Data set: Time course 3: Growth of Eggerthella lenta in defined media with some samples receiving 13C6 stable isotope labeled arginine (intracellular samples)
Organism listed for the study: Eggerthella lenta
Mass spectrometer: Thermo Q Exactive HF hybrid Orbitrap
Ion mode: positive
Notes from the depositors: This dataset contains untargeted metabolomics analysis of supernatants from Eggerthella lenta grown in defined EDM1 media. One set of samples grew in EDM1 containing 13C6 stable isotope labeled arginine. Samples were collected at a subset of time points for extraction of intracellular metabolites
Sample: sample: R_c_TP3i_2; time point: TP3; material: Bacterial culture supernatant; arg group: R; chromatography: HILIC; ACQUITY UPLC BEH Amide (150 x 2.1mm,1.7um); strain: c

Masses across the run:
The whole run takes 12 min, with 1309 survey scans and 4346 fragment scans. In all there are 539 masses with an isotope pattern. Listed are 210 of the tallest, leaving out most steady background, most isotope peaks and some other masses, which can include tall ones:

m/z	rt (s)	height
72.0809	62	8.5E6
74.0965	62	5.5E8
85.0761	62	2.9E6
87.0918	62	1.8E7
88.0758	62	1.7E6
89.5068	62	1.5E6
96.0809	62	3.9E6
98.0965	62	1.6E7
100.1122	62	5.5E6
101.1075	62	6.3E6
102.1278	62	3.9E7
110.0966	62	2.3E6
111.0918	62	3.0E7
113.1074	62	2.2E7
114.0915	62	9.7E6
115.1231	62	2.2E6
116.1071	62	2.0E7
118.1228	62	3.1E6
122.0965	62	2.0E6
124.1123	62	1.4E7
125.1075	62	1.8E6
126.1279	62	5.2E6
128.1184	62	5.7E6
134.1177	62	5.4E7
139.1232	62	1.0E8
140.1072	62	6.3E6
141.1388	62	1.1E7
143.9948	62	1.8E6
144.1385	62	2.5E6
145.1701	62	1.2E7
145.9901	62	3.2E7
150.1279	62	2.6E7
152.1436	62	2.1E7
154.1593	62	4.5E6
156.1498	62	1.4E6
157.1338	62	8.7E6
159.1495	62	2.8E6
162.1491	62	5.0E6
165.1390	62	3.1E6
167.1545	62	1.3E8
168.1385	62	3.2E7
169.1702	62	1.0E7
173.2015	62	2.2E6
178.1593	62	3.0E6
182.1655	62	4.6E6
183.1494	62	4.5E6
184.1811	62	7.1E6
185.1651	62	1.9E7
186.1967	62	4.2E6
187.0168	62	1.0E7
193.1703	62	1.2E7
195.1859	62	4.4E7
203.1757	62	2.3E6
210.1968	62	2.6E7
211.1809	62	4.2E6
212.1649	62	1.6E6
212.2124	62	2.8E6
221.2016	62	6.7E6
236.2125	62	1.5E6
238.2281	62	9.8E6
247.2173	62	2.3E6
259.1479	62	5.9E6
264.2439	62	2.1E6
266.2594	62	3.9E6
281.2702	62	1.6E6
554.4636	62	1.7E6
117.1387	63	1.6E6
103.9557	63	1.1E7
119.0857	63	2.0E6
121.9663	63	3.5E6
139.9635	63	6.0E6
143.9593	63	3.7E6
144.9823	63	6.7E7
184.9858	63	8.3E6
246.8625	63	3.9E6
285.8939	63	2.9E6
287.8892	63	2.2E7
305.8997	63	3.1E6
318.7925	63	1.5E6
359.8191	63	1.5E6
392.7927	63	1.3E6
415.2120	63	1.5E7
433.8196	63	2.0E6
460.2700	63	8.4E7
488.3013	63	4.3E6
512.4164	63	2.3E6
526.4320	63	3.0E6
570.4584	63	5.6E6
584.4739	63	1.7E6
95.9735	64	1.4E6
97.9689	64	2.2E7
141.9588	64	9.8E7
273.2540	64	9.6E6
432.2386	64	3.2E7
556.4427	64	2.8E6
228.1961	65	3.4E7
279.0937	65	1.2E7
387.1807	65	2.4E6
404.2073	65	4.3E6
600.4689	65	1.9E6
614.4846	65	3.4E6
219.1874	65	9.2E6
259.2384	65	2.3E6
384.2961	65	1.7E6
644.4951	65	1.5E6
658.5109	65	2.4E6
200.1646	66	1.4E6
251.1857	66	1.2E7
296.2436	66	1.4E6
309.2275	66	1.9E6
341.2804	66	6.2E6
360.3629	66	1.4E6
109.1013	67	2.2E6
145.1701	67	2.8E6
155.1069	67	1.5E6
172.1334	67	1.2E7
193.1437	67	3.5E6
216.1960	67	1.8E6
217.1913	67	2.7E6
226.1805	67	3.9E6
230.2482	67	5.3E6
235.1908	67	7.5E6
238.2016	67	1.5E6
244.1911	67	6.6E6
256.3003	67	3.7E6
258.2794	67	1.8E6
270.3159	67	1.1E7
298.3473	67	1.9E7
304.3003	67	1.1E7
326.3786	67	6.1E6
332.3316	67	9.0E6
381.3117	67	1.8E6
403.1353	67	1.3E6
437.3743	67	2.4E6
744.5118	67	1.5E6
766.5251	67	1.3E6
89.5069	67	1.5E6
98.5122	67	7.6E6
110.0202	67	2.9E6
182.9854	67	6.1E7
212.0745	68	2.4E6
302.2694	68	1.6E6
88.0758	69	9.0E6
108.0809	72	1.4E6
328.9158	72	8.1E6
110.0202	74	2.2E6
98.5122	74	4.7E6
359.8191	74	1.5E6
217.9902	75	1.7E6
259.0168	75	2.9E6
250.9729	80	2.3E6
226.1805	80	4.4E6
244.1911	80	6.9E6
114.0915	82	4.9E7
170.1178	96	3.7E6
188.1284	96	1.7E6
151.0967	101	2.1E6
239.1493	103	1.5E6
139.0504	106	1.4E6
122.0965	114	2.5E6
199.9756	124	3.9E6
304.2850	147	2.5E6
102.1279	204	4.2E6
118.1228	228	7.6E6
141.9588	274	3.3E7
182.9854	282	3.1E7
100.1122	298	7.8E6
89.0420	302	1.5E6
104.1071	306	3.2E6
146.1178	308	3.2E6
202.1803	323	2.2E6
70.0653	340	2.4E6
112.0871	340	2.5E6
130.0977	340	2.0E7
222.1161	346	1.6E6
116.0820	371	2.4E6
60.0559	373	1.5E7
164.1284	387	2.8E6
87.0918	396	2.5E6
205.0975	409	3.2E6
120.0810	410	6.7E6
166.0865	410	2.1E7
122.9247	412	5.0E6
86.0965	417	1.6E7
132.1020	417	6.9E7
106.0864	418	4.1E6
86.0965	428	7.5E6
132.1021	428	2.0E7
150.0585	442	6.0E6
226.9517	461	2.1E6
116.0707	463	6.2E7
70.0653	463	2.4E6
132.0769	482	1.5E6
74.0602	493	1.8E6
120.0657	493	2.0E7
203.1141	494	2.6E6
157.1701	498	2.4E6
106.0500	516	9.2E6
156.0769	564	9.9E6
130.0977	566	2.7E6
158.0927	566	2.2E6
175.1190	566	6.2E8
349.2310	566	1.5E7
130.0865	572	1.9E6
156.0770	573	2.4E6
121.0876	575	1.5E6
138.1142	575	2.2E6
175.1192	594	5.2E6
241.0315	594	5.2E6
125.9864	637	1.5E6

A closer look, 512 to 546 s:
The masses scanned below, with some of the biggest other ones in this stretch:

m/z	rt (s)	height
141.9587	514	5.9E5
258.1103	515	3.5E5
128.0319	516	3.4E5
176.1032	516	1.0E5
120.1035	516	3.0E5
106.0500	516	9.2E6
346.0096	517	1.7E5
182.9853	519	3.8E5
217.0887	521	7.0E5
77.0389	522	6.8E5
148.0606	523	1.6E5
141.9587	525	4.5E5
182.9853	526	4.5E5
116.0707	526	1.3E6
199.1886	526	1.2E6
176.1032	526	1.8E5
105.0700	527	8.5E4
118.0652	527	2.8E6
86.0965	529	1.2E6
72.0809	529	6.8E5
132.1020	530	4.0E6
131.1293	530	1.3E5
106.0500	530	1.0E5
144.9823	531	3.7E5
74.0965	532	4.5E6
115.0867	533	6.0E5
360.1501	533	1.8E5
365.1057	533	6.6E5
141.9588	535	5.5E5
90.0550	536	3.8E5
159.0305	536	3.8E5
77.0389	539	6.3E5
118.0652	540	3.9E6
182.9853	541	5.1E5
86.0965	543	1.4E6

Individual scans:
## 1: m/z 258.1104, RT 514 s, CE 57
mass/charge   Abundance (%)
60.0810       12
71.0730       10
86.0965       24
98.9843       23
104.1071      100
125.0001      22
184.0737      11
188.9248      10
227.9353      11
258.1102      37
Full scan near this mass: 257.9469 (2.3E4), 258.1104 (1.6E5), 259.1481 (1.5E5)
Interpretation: Glycero-3-phosphocholine, C8H20NO6P, [M+H]+, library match (level 2). SMILES C[N+](C)(C)CCOP(=O)([O-])OCC(O)CO.
Peak assignments:
258.1102 C8H21NO6P+ (precursor)
184.0737 C5H15NO4P+ (loss of C3H6O2)
125.0001 C2H6O4P+
104.1071 C5H14NO+
98.9843 H4O4P+
86.0965 C5H12N+
60.0810 C3H10N+

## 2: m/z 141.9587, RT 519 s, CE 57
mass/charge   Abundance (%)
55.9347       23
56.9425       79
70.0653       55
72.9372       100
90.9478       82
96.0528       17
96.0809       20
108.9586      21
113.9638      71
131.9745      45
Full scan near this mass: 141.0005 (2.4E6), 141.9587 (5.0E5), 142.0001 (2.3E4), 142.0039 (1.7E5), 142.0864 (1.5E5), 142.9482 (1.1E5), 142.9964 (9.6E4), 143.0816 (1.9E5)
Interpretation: Reads as inorganic or metal-containing ion. Estimated probability 0.80.

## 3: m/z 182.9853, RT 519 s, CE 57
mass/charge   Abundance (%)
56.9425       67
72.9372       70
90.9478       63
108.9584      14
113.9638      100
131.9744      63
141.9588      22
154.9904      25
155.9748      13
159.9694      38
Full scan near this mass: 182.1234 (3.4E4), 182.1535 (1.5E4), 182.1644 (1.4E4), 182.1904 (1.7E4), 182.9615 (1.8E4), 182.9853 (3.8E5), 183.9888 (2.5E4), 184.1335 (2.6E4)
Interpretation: Reads as inorganic or metal-containing ion. Estimated probability 0.80.

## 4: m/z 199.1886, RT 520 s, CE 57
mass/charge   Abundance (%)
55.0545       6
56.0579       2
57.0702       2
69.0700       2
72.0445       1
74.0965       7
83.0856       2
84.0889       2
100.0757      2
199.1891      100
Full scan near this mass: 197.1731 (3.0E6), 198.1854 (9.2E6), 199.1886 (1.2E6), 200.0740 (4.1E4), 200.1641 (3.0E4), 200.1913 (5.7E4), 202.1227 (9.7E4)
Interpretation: [M+H]+ of C12H23NO, probably Azacyclotridecan-2-one, O=C1CCCCCCCCCCCN1. The selected precursor is its M+1 isotope peak. Estimated probability 0.72.

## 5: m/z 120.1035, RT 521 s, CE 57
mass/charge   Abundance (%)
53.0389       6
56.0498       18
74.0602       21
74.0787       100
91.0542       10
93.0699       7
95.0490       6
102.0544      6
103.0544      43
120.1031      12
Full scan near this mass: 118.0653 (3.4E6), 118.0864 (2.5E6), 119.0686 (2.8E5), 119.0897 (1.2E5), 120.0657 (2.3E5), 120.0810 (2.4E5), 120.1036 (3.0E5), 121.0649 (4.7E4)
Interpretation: Small ions: 74.0602 C3H8NO+. The spectrum may be mixed.

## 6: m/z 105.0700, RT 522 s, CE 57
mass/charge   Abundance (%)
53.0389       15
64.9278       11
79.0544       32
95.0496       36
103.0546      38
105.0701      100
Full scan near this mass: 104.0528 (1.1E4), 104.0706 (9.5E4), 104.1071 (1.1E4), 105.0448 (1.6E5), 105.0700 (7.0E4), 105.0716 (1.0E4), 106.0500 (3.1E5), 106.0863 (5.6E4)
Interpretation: The ion is C8H9+. The spectrum may be mixed.

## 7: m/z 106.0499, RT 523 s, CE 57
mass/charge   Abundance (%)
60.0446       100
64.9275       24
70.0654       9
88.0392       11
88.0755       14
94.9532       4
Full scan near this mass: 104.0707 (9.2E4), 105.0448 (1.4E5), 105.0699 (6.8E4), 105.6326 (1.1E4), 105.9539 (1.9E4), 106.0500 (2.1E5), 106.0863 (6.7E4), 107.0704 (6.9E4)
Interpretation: [M+H]+ of C3H7NO3, probably SERINE, NC(CO)C(=O)O. Estimated probability 0.79. Likely class: Carboxylic acids and derivatives. This scan alone may not settle the call.
Peak assignments:
88.0392 C3H6NO2+ (loss of H2O)
60.0446 C2H6NO+ (loss of CH2O2)
Chance of each structure for C3H7NO3 [M+H]+:
SERINE, NC(CO)C(=O)O: 79%
not listed: 21%

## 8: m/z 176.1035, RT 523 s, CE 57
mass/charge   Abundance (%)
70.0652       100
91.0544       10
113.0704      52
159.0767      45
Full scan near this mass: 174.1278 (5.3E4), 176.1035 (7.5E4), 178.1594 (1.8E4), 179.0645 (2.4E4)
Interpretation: [M+H]+ of C6H13N3O3, probably Citrulline, NC(=O)NCCCC(N)C(=O)O. Estimated probability 0.80. Likely class: Carboxylic acids and derivatives.
Peak assignments:
159.0767 C6H11N2O3+ (loss of NH3)
113.0704 C5H9N2O+ (loss of CH5NO2)
70.0652 C4H8N+
Chance of each structure for C6H13N3O3 [M+H]+:
Citrulline, NC(=O)NCCCC(N)C(=O)O: 80%
not listed: 20%

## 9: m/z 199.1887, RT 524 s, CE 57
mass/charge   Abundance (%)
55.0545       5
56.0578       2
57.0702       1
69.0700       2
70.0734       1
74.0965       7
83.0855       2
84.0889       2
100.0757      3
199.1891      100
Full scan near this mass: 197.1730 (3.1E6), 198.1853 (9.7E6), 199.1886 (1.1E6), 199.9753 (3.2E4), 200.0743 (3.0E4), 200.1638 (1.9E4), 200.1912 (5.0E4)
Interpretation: [M+H]+ of C12H23NO, probably Azacyclotridecan-2-one, O=C1CCCCCCCCCCCN1. The selected precursor is its M+1 isotope peak. Estimated probability 0.72.

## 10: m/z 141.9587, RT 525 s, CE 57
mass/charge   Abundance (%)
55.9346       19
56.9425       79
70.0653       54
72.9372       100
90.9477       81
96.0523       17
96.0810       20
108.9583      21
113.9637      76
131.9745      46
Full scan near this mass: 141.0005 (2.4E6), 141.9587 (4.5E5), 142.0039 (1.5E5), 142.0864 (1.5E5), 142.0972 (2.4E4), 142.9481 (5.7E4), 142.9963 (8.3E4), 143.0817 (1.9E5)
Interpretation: Reads as inorganic or metal-containing ion. Estimated probability 0.80.

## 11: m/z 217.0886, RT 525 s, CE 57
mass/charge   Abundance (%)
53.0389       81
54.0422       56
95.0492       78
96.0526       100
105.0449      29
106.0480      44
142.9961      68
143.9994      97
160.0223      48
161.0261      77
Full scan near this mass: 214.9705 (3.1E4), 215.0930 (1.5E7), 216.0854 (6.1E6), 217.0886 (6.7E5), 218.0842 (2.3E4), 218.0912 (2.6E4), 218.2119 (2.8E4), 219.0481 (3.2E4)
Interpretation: Reads as magnesium adduct ion (MgC4H16N3O4Na+). Estimated probability 0.55.

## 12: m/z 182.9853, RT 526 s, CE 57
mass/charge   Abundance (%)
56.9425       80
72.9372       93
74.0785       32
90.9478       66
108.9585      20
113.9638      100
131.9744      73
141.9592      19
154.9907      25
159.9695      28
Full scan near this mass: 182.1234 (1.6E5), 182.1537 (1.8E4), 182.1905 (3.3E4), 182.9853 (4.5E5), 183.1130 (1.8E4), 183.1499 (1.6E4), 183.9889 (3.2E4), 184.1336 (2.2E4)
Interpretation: Reads as inorganic or metal-containing ion. Estimated probability 0.80.

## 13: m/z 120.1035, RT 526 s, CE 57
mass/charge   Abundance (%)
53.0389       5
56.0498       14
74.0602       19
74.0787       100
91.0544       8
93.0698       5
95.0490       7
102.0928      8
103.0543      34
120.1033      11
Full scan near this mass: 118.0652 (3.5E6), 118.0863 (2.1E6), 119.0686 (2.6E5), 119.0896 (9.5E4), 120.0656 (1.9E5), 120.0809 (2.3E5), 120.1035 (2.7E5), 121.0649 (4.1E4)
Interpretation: Small ions: 74.0602 C3H8NO+. The spectrum may be mixed.

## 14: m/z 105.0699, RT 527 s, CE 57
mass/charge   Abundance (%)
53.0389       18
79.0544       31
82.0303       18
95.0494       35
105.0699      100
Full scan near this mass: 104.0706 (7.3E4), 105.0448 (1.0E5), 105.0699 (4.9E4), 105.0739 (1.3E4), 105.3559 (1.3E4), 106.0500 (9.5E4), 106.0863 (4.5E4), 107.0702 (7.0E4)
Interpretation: The ion is C8H9+. The spectrum may be mixed.

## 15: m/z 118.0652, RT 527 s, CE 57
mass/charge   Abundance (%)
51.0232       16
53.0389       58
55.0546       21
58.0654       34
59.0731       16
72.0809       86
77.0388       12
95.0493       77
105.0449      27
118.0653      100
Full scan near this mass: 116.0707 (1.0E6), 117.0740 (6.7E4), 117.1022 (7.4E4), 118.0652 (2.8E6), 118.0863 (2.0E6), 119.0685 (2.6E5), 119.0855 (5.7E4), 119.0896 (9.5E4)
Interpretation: The ion is C8H8N+.

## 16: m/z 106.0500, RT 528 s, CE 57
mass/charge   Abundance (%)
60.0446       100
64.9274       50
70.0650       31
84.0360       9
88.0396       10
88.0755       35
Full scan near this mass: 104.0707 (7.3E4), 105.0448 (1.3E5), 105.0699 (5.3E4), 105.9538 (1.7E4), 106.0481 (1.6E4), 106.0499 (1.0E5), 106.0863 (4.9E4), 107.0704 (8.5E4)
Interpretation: [M+H]+ of C3H7NO3, probably SERINE, NC(CO)C(=O)O.

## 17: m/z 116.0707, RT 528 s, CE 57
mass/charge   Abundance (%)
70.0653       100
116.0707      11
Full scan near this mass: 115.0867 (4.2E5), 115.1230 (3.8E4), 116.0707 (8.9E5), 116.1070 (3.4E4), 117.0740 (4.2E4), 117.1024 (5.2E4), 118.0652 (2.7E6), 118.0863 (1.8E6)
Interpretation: Likely formula C5H9NO2 ([M+H]+, ion C5H10NO2+). Estimated probability 0.77.
Peak assignments:
116.0707 C5H10NO2+ (precursor)
70.0653 C4H8N+ (loss of CH2O2)
Chance of each structure for C5H9NO2 [M+H]+:
Proline, O=C(O)C1CCCN1: 34%
not listed: 66%

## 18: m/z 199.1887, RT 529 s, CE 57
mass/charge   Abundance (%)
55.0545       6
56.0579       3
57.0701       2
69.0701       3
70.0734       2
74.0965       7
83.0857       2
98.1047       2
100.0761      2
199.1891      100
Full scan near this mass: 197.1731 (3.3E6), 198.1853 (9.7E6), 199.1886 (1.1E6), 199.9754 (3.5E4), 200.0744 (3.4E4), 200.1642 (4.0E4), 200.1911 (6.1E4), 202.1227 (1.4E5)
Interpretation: [M+H]+ of C12H23NO, probably Azacyclotridecan-2-one, O=C1CCCCCCCCCCCN1. The selected precursor is its M+1 isotope peak. Estimated probability 0.72.

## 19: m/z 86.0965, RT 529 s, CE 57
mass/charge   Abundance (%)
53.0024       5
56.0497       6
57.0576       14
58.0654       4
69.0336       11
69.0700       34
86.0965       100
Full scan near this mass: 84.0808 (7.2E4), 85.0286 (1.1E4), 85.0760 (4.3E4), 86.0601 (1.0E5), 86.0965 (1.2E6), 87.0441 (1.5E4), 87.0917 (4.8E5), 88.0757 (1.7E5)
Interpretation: Likely formula C5H11N ([M+H]+, ion C5H12N+). Estimated probability 0.80.
Peak assignments:
86.0965 C5H12N+ (precursor)
69.0700 C5H9+ (loss of NH3)
58.0654 C3H8N+ (loss of C2H4)
56.0497 C3H6N+ (loss of C2H6)
Chance of each structure for C5H11N [M+H]+:
pentan-2-imine, CCCC(C)=N: 7%
Piperidine, C1CCNCC1: 7%
not listed: 86%

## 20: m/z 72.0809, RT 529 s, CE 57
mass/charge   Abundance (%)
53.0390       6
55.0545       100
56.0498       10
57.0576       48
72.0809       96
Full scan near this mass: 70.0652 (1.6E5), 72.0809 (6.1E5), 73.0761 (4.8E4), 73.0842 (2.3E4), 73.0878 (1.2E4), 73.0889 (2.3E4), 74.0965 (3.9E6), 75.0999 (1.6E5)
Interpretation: Likely formula C4H9N ([M+H]+, ion C4H10N+). Estimated probability 0.91.
Peak assignments:
72.0809 C4H10N+ (precursor)
56.0498 C3H6N+ (loss of CH4)
55.0545 C4H7+ (loss of NH3)
Chance of each structure:
Pyrrolidine, C1CCNC1 as [M+H]+: 42%
1-amino-2-methylpropan-2-ol, CC(C)(O)CN as [M+H-H2O]+: 5%
not listed: 53%

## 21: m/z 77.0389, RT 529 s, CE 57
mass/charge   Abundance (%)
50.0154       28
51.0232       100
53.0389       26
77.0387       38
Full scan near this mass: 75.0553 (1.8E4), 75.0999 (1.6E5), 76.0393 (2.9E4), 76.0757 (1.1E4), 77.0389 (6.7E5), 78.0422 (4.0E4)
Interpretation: The ion is C6H5+. Possibly formed in the source. Estimated probability 0.91.
Peak assignments:
77.0387 C6H5+ (precursor)
51.0232 C4H3+ (loss of C2H2)
50.0154 C4H2+•

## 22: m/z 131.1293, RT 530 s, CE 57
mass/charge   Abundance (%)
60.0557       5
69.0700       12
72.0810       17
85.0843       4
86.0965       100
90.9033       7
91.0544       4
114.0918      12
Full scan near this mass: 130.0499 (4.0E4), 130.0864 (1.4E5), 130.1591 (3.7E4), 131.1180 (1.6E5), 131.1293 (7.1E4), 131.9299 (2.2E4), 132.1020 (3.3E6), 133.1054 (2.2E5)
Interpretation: Likely formula C5H14N4 ([M+H]+, ion C5H15N4+). The spectrum may be mixed.

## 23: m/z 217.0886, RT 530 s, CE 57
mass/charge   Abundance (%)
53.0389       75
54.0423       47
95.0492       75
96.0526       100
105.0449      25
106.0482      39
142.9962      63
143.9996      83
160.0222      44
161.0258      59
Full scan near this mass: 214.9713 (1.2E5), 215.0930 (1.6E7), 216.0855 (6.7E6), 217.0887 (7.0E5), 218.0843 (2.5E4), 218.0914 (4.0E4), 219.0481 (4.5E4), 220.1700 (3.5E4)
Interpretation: Reads as magnesium adduct ion (MgC4H16N3O4Na+). Estimated probability 0.55.

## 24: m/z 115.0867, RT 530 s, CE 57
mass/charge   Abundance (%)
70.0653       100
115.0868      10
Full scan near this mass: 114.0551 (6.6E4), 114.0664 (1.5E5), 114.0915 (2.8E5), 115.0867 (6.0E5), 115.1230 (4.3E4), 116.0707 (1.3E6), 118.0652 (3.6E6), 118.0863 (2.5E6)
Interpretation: The ion is C5H11N2O+. Estimated probability 1.00.
Peak assignments:
115.0868 C5H11N2O+ (precursor)
70.0653 C4H8N+ (loss of CH3NO)

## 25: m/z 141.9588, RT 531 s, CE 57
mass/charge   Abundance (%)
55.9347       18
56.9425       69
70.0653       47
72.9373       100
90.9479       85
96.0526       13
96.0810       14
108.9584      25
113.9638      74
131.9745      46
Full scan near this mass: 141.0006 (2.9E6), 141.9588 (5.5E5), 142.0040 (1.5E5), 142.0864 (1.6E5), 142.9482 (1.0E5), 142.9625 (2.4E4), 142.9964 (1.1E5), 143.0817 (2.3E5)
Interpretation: Reads as inorganic or metal-containing ion. Estimated probability 0.80.

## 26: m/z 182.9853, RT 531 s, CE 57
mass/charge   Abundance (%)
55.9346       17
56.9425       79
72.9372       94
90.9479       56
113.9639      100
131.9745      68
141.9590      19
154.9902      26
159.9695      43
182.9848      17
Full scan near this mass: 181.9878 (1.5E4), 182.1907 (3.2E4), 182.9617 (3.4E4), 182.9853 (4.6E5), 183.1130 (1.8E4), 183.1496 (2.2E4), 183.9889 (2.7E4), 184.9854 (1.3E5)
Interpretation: Reads as inorganic or metal-containing ion. Estimated probability 0.80.

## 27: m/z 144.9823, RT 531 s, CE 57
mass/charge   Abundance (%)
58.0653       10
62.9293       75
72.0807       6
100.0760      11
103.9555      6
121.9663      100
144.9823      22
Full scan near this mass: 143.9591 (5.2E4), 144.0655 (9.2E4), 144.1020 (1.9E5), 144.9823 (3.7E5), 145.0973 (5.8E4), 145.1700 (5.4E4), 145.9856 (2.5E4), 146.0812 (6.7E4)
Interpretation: Reads as inorganic or metal-containing ion. This scan alone may not settle the call. Estimated probability 0.78.

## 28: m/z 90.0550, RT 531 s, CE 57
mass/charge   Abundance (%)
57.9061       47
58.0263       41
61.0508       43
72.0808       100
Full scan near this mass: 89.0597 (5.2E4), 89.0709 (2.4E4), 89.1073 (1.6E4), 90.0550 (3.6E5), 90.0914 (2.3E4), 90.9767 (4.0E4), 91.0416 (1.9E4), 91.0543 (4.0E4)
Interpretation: The ion is C3H8NO2+. This scan alone may not settle the call. Much of the strong signal is not assigned to this ion.

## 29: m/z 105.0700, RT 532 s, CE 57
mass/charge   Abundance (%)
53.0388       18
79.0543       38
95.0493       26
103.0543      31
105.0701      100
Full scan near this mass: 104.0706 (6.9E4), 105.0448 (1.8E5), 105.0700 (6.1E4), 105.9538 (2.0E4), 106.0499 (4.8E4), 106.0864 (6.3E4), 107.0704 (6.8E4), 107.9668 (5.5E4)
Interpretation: The ion is C8H9+. The spectrum may be mixed.

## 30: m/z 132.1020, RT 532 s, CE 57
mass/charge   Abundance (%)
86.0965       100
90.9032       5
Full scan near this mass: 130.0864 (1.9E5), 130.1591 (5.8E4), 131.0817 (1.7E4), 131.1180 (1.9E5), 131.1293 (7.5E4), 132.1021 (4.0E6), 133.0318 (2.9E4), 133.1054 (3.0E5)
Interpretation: Likely formula C6H13NO2 ([M+H]+, ion C6H14NO2+). Estimated probability 0.80. Likely class: Carboxylic acids and derivatives.
Peak assignments:
86.0965 C5H12N+ (loss of CH2O2)
Chance of each structure for C6H13NO2 [M+H]+:
Leucine, CC(C)CC(N)C(=O)O: 27%
Isoleucine, CCC(C)C(N)C(=O)O: 7%
not listed: 66%

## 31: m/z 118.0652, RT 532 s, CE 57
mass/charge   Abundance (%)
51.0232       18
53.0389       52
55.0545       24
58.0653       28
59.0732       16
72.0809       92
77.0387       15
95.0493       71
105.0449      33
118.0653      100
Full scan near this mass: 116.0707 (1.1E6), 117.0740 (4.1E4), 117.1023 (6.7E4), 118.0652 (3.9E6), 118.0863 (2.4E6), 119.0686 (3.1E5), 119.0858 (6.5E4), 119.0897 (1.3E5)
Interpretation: The ion is C8H8N+.

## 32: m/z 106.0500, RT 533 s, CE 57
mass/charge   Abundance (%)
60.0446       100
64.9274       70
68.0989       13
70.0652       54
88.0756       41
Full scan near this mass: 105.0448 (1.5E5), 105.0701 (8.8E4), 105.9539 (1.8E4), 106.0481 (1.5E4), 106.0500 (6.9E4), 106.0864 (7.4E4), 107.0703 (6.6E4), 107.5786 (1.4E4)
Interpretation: The ion is C3H8NO3+. This scan alone may not settle the call. Much of the strong signal is not assigned to this ion. The spectrum may be mixed.

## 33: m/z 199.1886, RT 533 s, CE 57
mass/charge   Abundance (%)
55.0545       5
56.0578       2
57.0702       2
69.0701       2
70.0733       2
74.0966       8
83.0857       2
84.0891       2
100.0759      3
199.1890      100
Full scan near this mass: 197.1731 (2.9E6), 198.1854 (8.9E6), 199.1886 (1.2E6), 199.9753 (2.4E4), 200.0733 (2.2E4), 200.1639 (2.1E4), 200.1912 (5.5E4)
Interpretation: [M+H]+ of C12H23NO, probably Azacyclotridecan-2-one, O=C1CCCCCCCCCCCN1. The selected precursor is its M+1 isotope peak. Estimated probability 0.72.

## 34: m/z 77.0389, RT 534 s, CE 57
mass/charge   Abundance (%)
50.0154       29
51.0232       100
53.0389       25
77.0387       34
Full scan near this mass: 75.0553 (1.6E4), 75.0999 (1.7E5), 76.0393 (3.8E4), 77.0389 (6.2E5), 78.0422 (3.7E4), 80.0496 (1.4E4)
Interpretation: The ion is C6H5+. Possibly formed in the source. Estimated probability 0.91.
Peak assignments:
77.0387 C6H5+ (precursor)
51.0232 C4H3+ (loss of C2H2)
50.0154 C4H2+•

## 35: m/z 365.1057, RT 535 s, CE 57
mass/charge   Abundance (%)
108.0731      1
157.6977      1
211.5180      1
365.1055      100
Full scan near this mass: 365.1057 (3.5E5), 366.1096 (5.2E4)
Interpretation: Best ion formula, uncertain: C12H22NaO11+. This scan alone may not settle the call.

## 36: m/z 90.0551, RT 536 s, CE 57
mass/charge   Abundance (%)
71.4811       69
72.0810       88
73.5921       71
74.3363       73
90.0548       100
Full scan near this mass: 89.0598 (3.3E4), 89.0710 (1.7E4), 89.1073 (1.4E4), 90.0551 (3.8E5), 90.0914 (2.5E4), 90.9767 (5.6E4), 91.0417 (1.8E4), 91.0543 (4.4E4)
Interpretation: Best ion formula, uncertain: C3H8NO2+. This scan alone may not settle the call. Much of the strong signal is not assigned to this ion.

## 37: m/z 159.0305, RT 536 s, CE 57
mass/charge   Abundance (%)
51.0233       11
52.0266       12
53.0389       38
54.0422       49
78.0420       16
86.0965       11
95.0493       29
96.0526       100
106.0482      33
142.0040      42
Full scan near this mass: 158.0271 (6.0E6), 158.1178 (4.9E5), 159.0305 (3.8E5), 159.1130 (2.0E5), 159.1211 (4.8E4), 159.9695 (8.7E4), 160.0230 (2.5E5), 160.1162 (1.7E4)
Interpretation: The ion is C6H8NO2S+. The selected precursor is its M+1 isotope peak.

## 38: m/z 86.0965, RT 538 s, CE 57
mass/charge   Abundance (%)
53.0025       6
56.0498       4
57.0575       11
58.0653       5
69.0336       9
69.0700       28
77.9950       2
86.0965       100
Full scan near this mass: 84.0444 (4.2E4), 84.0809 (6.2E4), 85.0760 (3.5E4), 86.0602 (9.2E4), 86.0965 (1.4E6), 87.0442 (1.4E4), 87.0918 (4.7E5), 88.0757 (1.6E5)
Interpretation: Likely formula C5H11N ([M+H]+, ion C5H12N+). Estimated probability 0.80.
Peak assignments:
86.0965 C5H12N+ (precursor)
69.0700 C5H9+ (loss of NH3)
58.0653 C3H8N+ (loss of C2H4)
56.0498 C3H6N+ (loss of C2H6)
Chance of each structure for C5H11N [M+H]+:
pentan-2-imine, CCCC(C)=N: 7%
Piperidine, C1CCNCC1: 7%
not listed: 86%

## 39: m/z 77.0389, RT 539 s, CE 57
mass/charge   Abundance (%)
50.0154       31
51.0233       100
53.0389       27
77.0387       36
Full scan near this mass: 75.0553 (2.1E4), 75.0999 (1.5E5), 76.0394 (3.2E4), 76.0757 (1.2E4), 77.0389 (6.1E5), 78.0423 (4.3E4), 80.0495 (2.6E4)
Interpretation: The ion is C6H5+. Possibly formed in the source. Estimated probability 0.91.
Peak assignments:
77.0387 C6H5+ (precursor)
51.0233 C4H3+ (loss of C2H2)
50.0154 C4H2+•

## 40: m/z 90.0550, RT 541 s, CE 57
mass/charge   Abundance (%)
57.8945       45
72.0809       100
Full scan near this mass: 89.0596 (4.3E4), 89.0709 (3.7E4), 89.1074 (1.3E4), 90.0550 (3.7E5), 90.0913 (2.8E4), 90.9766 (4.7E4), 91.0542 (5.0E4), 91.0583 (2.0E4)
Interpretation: Best ion formula, uncertain: C3H8NO2+. This scan alone may not settle the call. Much of the strong signal is not assigned to this ion.

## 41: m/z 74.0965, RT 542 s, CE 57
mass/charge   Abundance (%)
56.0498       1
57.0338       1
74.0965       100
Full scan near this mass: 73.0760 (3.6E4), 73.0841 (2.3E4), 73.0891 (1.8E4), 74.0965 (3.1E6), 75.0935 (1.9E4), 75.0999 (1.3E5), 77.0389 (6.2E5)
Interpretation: The ion is C4H12N+.

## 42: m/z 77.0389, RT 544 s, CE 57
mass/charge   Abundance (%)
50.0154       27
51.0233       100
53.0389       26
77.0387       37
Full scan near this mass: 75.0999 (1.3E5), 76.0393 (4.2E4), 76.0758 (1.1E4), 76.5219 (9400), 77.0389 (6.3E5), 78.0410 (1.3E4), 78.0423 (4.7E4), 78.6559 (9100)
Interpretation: The ion is C6H5+. Possibly formed in the source. Estimated probability 0.91.
Peak assignments:
77.0387 C6H5+ (precursor)
51.0233 C4H3+ (loss of C2H2)
50.0154 C4H2+•

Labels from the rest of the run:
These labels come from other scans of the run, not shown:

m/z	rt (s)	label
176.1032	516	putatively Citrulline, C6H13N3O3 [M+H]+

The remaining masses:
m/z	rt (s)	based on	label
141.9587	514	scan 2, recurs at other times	probably an inorganic or metal-containing ion (perhaps background, or a peak's tail)
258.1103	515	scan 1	putatively Glycero-3-phosphocholine, C8H20NO6P [M+H]+
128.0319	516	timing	probably [M+Na]+ of the molecule that gives 106.0500 (likely SERINE)
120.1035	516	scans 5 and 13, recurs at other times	no label (perhaps background, or a peak's tail)
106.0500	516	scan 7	likely SERINE, C3H7NO3 [M+H]+
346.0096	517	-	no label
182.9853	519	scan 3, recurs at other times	probably an inorganic or metal-containing ion (perhaps background, or a peak's tail)
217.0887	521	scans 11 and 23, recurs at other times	probably a magnesium adduct ion (perhaps background, or a peak's tail)
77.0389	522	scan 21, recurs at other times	C6H5+ (perhaps background, or a peak's tail)
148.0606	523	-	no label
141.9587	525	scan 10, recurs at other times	probably an inorganic or metal-containing ion (perhaps background, or a peak's tail)
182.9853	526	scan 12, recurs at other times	probably an inorganic or metal-containing ion (perhaps background, or a peak's tail)
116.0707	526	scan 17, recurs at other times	probably C5H9NO2 [M+H]+ (perhaps background, or a peak's tail)
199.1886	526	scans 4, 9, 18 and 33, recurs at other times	perhaps an isotope peak of C12H24NO+ (perhaps background, or a peak's tail)
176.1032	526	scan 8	likely Citrulline, C6H13N3O3 [M+H]+
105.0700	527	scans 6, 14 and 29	probably C8H9+ (the spectrum may be mixed)
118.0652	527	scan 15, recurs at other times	probably C8H8N+ (perhaps background, or a peak's tail)
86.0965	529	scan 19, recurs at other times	probably C5H11N [M+H]+ (perhaps background, or a peak's tail)
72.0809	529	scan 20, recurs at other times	probably C4H9N [M+H]+ (perhaps background, or a peak's tail)
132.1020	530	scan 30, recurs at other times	probably C6H13NO2 [M+H]+ (perhaps background, or a peak's tail)
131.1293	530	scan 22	probably C5H14N4 [M+H]+ (the spectrum may be mixed)
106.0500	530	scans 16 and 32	likely SERINE, C3H7NO3 [M+H]+
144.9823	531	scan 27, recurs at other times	probably an inorganic or metal-containing ion (perhaps background, or a peak's tail)
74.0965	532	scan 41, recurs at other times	probably C4H12N+ (perhaps background, or a peak's tail)
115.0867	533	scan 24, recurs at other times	C5H11N2O+ (perhaps background, or a peak's tail)
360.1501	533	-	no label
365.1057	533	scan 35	tentatively C12H22NaO11+
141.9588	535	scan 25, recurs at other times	probably an inorganic or metal-containing ion (perhaps background, or a peak's tail)
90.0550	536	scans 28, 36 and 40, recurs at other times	probably C3H8NO2+ (the spectrum may be mixed) (perhaps background, or a peak's tail)
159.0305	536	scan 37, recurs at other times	perhaps an isotope peak of C6H8NO2S+ (perhaps background, or a peak's tail)
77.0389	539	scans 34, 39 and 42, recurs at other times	C6H5+ (perhaps background, or a peak's tail)
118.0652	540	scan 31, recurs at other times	probably C8H8N+ (perhaps background, or a peak's tail)
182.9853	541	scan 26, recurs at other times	probably an inorganic or metal-containing ion (perhaps background, or a peak's tail)
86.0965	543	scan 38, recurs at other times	probably C5H11N [M+H]+ (perhaps background, or a peak's tail)

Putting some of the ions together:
- At 516 s, 2 masses probably come from one molecule, likely SERINE (C3H7NO3): 106.0500 [M+H]+ and 128.0319 [M+Na]+.